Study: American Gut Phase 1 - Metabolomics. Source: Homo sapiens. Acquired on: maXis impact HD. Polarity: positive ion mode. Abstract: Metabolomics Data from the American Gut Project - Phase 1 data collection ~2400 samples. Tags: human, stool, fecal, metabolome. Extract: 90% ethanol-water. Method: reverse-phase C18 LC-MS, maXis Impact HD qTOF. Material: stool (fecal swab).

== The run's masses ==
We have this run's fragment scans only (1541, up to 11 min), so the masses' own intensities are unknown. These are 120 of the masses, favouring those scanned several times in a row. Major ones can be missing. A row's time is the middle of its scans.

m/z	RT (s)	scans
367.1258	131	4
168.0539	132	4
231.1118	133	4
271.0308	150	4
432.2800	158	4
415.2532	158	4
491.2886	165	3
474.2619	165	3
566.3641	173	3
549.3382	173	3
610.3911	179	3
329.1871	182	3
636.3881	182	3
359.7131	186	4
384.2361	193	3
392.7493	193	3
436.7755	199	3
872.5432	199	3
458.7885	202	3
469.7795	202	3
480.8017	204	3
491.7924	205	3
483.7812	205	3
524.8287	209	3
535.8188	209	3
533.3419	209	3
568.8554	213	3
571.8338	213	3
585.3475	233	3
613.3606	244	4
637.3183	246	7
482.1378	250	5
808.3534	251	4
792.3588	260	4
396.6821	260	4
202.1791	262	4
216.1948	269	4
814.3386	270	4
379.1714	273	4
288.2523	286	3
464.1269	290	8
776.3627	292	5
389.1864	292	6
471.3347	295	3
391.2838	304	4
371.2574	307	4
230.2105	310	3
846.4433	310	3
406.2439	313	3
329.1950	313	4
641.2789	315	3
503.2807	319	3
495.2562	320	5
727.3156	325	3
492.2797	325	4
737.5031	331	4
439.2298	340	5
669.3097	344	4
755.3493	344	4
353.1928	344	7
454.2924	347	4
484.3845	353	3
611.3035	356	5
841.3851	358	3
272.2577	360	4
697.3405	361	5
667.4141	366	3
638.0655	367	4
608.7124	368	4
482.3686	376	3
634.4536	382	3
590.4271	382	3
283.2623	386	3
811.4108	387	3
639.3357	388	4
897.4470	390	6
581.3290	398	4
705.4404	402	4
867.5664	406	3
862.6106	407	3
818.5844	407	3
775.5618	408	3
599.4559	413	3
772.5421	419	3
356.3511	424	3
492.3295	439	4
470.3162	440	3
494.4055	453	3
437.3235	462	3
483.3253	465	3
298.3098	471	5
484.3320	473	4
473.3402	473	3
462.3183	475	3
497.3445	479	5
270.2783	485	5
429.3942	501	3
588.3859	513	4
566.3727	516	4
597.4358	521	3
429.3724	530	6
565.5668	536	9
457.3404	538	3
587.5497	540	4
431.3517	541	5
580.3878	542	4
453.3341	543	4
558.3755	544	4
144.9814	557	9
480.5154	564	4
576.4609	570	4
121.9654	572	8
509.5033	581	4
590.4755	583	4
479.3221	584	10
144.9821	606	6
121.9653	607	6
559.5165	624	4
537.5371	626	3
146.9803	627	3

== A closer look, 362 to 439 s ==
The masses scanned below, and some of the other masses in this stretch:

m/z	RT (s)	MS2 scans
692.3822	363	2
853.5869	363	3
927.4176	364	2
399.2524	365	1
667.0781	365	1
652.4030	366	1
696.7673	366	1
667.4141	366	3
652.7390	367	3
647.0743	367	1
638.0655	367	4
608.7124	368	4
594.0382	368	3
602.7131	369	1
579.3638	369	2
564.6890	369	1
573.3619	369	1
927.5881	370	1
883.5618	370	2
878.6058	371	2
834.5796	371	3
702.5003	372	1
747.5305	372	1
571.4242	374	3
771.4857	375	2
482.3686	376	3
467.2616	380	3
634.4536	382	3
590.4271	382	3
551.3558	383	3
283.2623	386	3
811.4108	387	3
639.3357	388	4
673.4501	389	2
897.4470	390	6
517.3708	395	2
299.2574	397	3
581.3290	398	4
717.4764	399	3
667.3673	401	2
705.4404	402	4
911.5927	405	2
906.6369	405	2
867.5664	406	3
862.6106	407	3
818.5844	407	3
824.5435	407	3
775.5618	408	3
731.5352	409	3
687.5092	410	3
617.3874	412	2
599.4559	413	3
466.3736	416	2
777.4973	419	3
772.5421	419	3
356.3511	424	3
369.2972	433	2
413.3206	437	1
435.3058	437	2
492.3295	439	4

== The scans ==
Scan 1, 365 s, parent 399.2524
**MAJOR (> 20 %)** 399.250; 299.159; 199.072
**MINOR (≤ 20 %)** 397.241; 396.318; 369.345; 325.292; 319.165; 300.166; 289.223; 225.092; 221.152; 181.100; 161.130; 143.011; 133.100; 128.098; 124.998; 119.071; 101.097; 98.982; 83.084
Ion formula probably C18H40O7P+.

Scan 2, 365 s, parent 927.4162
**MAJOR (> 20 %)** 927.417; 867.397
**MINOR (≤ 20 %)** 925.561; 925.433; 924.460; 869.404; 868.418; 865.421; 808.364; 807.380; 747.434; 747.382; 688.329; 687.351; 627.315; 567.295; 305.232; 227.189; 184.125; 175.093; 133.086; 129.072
Ion formula probably C43H68NaO20+. This scan alone may not settle the call.
Fragment ions: 133.086 = C6H13O3+ | 184.125 = C14H16+• | 305.232 = C16H33O5+ | 687.351 = C32H56NaO14+ | 747.382 = C36H59O16+ | 747.434 = C41H63O12+ | 865.421 = C42H66NaO17+ (CH2O3 lost) | 867.397 = C41H64NaO18+ (C2H4O2 lost) | 927.417 = C43H68NaO20+ precursor

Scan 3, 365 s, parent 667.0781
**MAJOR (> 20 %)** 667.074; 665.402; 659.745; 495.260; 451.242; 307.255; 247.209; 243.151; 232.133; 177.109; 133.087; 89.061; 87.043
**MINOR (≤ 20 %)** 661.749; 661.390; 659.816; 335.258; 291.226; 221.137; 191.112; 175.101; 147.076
Fragments with one fitting formula: 87.043 C4H7O2+. Formula: undetermined. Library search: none.

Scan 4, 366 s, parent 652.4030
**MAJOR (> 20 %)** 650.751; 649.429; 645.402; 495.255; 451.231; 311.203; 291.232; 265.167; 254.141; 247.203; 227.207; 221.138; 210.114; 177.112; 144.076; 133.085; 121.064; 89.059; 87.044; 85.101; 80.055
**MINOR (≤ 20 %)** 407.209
Ion formula probably C35H58NO10+. This spectrum alone may not be enough to confirm it.
Fragment ions: 85.101 = C6H13+ | 87.044 = C4H7O2+ | 121.064 = C8H9O+ | 265.167 = C15H23NO3+• | 291.232 = C19H31O2+ | 451.231 = C24H35O8+ | 495.255 = C26H39O9+

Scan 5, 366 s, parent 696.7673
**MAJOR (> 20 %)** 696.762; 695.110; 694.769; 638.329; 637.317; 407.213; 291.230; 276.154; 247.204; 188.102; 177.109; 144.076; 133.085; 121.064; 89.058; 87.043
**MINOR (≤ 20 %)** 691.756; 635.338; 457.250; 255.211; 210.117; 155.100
Fragments with one fitting formula: 144.076 C5H10N3O2+. Formula: undetermined. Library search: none.

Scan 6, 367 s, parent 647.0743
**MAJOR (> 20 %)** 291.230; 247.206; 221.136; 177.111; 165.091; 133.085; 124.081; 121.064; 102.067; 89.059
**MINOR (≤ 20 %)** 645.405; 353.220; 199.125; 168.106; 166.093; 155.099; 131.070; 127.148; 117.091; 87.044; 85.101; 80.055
Fragments with one fitting formula: 165.091 C10H13O2+, 131.070 C6H11O3+, 127.148 C9H19+, 117.091 C6H13O2+, 89.059 C4H9O2+, 87.044 C4H7O2+, 85.101 C6H13+. Formula: undetermined. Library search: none.

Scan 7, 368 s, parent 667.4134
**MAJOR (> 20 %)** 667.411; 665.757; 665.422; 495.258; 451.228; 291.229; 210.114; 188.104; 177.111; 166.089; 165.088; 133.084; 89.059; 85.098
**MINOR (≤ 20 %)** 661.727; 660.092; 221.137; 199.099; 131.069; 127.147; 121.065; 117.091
Fragments with one fitting formula: 117.091 C6H13O2+, 89.059 C4H9O2+. Formula: undetermined. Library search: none.

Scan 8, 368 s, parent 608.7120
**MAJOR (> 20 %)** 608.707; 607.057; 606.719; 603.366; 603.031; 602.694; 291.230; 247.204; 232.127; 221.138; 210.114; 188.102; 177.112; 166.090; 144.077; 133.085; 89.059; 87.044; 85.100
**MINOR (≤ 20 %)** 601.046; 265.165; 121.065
Fragments with one fitting formula: 121.065 C8H9O+, 89.059 C4H9O2+, 87.044 C4H7O2+, 85.100 C6H13+. Formula: undetermined. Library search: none.

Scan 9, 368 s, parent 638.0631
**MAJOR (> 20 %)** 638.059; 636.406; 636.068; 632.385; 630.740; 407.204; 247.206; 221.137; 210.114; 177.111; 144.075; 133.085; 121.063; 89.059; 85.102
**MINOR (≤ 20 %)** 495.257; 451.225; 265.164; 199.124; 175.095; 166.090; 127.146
Fragments with one fitting formula: 144.075 C5H10N3O2+, 89.059 C4H9O2+, 85.102 C6H13+. Formula: undetermined. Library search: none.

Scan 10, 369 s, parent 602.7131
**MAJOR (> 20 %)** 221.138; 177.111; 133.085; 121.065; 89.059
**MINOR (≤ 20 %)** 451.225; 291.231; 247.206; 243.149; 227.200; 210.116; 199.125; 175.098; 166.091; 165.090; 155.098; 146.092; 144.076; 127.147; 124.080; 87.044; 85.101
Fragments with one fitting formula: 144.076 C5H10N3O2+, 127.147 C9H19+, 89.059 C4H9O2+, 87.044 C4H7O2+, 85.101 C6H13+. Formula: undetermined. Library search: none.

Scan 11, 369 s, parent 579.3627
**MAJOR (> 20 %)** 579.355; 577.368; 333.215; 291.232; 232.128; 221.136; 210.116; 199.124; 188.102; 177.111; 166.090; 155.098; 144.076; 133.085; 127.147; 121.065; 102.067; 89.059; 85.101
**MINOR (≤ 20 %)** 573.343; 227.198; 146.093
Fragments with one fitting formula: 144.076 C5H10N3O2+, 127.147 C9H19+, 89.059 C4H9O2+, 85.101 C6H13+. Formula: undetermined. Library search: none.

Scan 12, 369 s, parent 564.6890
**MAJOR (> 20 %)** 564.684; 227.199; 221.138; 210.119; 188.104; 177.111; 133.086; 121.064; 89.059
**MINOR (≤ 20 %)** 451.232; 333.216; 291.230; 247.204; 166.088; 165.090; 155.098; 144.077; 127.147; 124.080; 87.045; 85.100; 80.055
Fragments with one fitting formula: 133.086 C6H13O3+, 89.059 C4H9O2+, 87.045 C4H7O2+, 85.100 C6H13+. Formula: undetermined. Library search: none.

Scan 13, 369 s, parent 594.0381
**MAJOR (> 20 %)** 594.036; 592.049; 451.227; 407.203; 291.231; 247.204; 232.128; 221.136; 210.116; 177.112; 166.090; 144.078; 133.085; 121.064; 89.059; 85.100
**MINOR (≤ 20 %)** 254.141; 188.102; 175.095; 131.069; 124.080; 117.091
Fragments with one fitting formula: 117.091 C6H13O2+, 89.059 C4H9O2+, 85.100 C6H13+. Formula: undetermined. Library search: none.

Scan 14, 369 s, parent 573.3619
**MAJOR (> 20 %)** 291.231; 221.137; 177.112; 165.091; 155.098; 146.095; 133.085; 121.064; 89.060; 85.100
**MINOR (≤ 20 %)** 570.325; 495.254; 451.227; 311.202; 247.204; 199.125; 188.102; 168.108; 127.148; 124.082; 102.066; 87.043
C30H53O10+; most likely C30H52O10 as [M+H]+. No structure assigned.
Fragment ions: 85.100 = C6H13+ | 89.060 = C4H9O2+ | 121.064 = C8H9O+ | 127.148 = C9H19+ | 165.091 = C10H13O2+ | 221.137 = C10H21O5+ | 247.204 = C17H27O+ | 291.231 = C19H31O2+ | 311.202 = C21H27O2+

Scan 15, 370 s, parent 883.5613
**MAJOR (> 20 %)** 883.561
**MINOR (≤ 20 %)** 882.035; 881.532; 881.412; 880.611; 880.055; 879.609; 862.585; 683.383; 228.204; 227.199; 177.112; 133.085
[M+Na]+ of C42H84O17; a weak lead is CCCCCCCCCCCC(=O)OCCOCCOCCOCCOCCOCCOCCOCCOCCOCCOCCOCCOCCOCCOCCO or something close to it.

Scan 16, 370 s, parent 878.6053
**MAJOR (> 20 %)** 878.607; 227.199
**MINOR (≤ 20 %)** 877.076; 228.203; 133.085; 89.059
Elutes with scan 15, and together they fit one molecule, C42H84O17, as [M+Na]+ there and [M+NH4]+ here. [M+NH4]+ of C42H84O17; probably CCCCCCCCCCCC(=O)OCCOCCOCCOCCOCCOCCOCCOCCOCCOCCOCCOCCOCCOCCOCCO or a near isomer. Likely class: Fatty Acyls.
Fragment ions: 89.059 = C4H9O2+ | 133.085 = C6H13O3+ | 227.199 = C14H27O2+ | 878.607 = C42H88NO17+ precursor

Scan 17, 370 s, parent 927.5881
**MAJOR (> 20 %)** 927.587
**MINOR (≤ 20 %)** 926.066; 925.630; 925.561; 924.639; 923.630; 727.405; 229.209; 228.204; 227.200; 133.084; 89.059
Ion formula probably C44H88NaO18+. This scan alone may not settle the call.

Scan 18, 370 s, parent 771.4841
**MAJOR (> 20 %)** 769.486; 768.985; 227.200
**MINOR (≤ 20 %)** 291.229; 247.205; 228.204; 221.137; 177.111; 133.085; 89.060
Ion formula probably C39H72NaO13+. This scan alone may not settle the call.
Fragment ions: 89.060 = C4H9O2+ | 221.137 = C10H21O5+ | 227.200 = C14H27O2+ | 247.205 = C17H27O+ | 291.229 = C17H32NaO2+
Possible structures for C39H72O13 [M+Na]+ (probability): 30% CCCCCCCCCc1ccc(OCCOCCOCCOCCOCCOCCOCCOCCOCCOCCOCCOCCO)cc1 | 5% CCCCCCC(C)(C)c1ccc(OCCOCCOCCOCCOCCOCCOCCOCCOCCOCCOCCOCCO)cc1 | 65% something else

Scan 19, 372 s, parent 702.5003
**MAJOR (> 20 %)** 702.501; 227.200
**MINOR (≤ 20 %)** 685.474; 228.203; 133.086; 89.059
[M+NH4]+ of C34H68O13; probably CCCCCCCCCCCC(=O)OCCOCCOCCOCCOCCOCCOCCOCCOCCOCCOCCO or a near isomer. Likely class: Fatty Acyls.
Fragment ions: 89.059 = C4H9O2+ | 133.086 = C6H13O3+ | 227.200 = C14H27O2+ | 685.474 = C34H69O13+ (NH3 lost) | 702.501 = C34H72NO13+ precursor

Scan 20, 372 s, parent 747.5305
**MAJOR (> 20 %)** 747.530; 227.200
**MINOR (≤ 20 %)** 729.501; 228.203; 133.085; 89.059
[M+NH4]+ of C36H72O14; a weak lead is CCCCCCCCCCCC(=O)OCCOCCOCCOCCOCCOCCOCCOCCOCCOCCOCCOCCO or something close to it. Likely class: Fatty Acyls. The selected precursor is its M+1 isotope peak.

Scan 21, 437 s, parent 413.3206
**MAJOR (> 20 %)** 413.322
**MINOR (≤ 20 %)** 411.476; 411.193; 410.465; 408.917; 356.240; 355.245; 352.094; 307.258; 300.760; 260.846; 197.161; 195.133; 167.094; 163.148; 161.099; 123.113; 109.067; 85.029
Fragments with one fitting formula: 163.148 C12H19+, 85.029 C4H5O2+. Formula: undetermined. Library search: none.

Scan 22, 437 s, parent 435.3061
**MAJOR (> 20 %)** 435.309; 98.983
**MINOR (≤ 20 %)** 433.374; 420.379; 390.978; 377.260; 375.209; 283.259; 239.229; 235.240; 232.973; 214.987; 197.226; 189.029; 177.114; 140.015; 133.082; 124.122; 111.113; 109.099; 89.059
Ion formula probably C24H44NaO5+. This ion alone may not settle the call.

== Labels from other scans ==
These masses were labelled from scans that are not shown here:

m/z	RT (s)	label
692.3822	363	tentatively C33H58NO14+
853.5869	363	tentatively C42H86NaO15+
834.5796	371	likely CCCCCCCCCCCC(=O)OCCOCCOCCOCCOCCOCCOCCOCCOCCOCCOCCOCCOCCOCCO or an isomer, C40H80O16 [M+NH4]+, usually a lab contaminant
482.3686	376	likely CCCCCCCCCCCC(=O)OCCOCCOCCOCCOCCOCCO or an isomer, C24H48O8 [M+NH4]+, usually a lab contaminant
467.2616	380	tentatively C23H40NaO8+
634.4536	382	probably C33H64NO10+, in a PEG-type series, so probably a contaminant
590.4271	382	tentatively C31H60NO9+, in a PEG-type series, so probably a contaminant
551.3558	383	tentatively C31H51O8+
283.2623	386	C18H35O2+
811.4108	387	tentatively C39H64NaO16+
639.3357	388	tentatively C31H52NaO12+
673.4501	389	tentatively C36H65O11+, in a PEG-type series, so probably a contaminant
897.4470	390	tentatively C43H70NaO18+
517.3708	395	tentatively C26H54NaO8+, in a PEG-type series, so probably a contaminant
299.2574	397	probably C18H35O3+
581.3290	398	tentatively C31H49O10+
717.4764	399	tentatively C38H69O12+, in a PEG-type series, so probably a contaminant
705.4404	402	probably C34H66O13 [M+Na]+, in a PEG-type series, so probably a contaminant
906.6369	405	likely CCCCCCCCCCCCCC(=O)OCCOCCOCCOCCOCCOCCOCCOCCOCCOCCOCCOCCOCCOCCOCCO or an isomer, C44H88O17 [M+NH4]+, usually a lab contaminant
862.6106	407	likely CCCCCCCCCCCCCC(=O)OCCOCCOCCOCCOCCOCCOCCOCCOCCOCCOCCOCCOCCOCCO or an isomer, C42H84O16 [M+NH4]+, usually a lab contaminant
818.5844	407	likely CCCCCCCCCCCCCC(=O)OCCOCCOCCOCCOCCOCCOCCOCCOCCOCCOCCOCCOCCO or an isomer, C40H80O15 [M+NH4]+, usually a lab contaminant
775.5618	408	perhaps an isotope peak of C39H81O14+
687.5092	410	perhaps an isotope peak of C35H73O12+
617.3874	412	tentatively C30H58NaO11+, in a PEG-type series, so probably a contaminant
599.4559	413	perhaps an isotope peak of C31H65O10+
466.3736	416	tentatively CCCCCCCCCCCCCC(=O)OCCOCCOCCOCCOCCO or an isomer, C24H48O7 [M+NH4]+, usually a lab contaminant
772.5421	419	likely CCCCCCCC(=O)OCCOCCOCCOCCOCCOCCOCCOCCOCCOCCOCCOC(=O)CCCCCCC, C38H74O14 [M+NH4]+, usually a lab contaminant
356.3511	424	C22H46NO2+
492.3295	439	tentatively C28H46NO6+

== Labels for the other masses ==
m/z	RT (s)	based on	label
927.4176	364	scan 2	tentatively C43H68NaO20+
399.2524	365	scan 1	tentatively C18H40O7P+
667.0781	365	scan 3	not assigned
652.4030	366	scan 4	tentatively C35H58NO10+
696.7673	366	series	probably an ethoxylated polymer, in a series with steps of C2H4O
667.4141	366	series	probably an ethoxylated polymer, in a series with steps of C2H4O
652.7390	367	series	probably an ethoxylated polymer, in a series with steps of C2H4O
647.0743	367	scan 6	not assigned
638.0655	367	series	probably an ethoxylated polymer, in a series with steps of C2H4O
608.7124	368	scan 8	not assigned
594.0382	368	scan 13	not assigned
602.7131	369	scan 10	not assigned
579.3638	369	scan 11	not assigned
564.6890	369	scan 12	not assigned
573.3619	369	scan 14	probably C30H52O10 [M+H]+
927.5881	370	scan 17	tentatively C44H88NaO18+
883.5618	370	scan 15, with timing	probably [M+Na]+ of the molecule that gives 878.6058 (C42H84O17), usually a lab contaminant
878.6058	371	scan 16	likely CCCCCCCCCCCC(=O)OCCOCCOCCOCCOCCOCCOCCOCCOCCOCCOCCOCCOCCOCCOCCO or an isomer, C42H84O17 [M+NH4]+, usually a lab contaminant
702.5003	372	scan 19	likely CCCCCCCCCCCC(=O)OCCOCCOCCOCCOCCOCCOCCOCCOCCOCCOCCO or an isomer, C34H68O13 [M+NH4]+, usually a lab contaminant
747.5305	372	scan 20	perhaps an isotope peak of C36H76NO14+, in a PEG-type series, so probably a contaminant
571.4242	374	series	probably an ethoxylated polymer, in a series with steps of C2H4O
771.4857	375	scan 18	tentatively C39H72NaO13+
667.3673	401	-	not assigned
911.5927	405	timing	probably [M+Na]+ of the molecule that gives 906.6369 (C44H88O17), usually a lab contaminant
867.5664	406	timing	probably [M+Na]+ of the molecule that gives 862.6106 (C42H84O16), usually a lab contaminant
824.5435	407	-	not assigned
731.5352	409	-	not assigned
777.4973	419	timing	probably [M+Na]+ of the molecule that gives 772.5421 (C38H74O14), usually a lab contaminant
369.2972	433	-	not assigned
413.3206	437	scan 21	not assigned
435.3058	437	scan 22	tentatively C24H44NaO5+

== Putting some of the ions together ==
- At 371 s, 2 masses probably come from one molecule, likely CCCCCCCCCCCC(=O)OCCOCCOCCOCCOCCOCCOCCOCCOCCOCCOCCOCCOCCOCCOCCO or an isomer (C42H84O17), usually a lab contaminant: 878.6058 [M+NH4]+ and 883.5618 [M+Na]+.
- At 405 s, 2 masses probably come from one molecule, likely CCCCCCCCCCCCCC(=O)OCCOCCOCCOCCOCCOCCOCCOCCOCCOCCOCCOCCOCCOCCOCCO or an isomer (C44H88O17), usually a lab contaminant: 906.6369 [M+NH4]+ and 911.5927 [M+Na]+.
- At 407 s, 2 masses probably come from one molecule, likely CCCCCCCCCCCCCC(=O)OCCOCCOCCOCCOCCOCCOCCOCCOCCOCCOCCOCCOCCOCCO or an isomer (C42H84O16), usually a lab contaminant: 862.6106 [M+NH4]+ and 867.5664 [M+Na]+.
- At 419 s, 2 masses probably come from one molecule, likely CCCCCCCC(=O)OCCOCCOCCOCCOCCOCCOCCOCCOCCOCCOCCOC(=O)CCCCCCC (C38H74O14), usually a lab contaminant: 772.5421 [M+NH4]+ and 777.4973 [M+Na]+.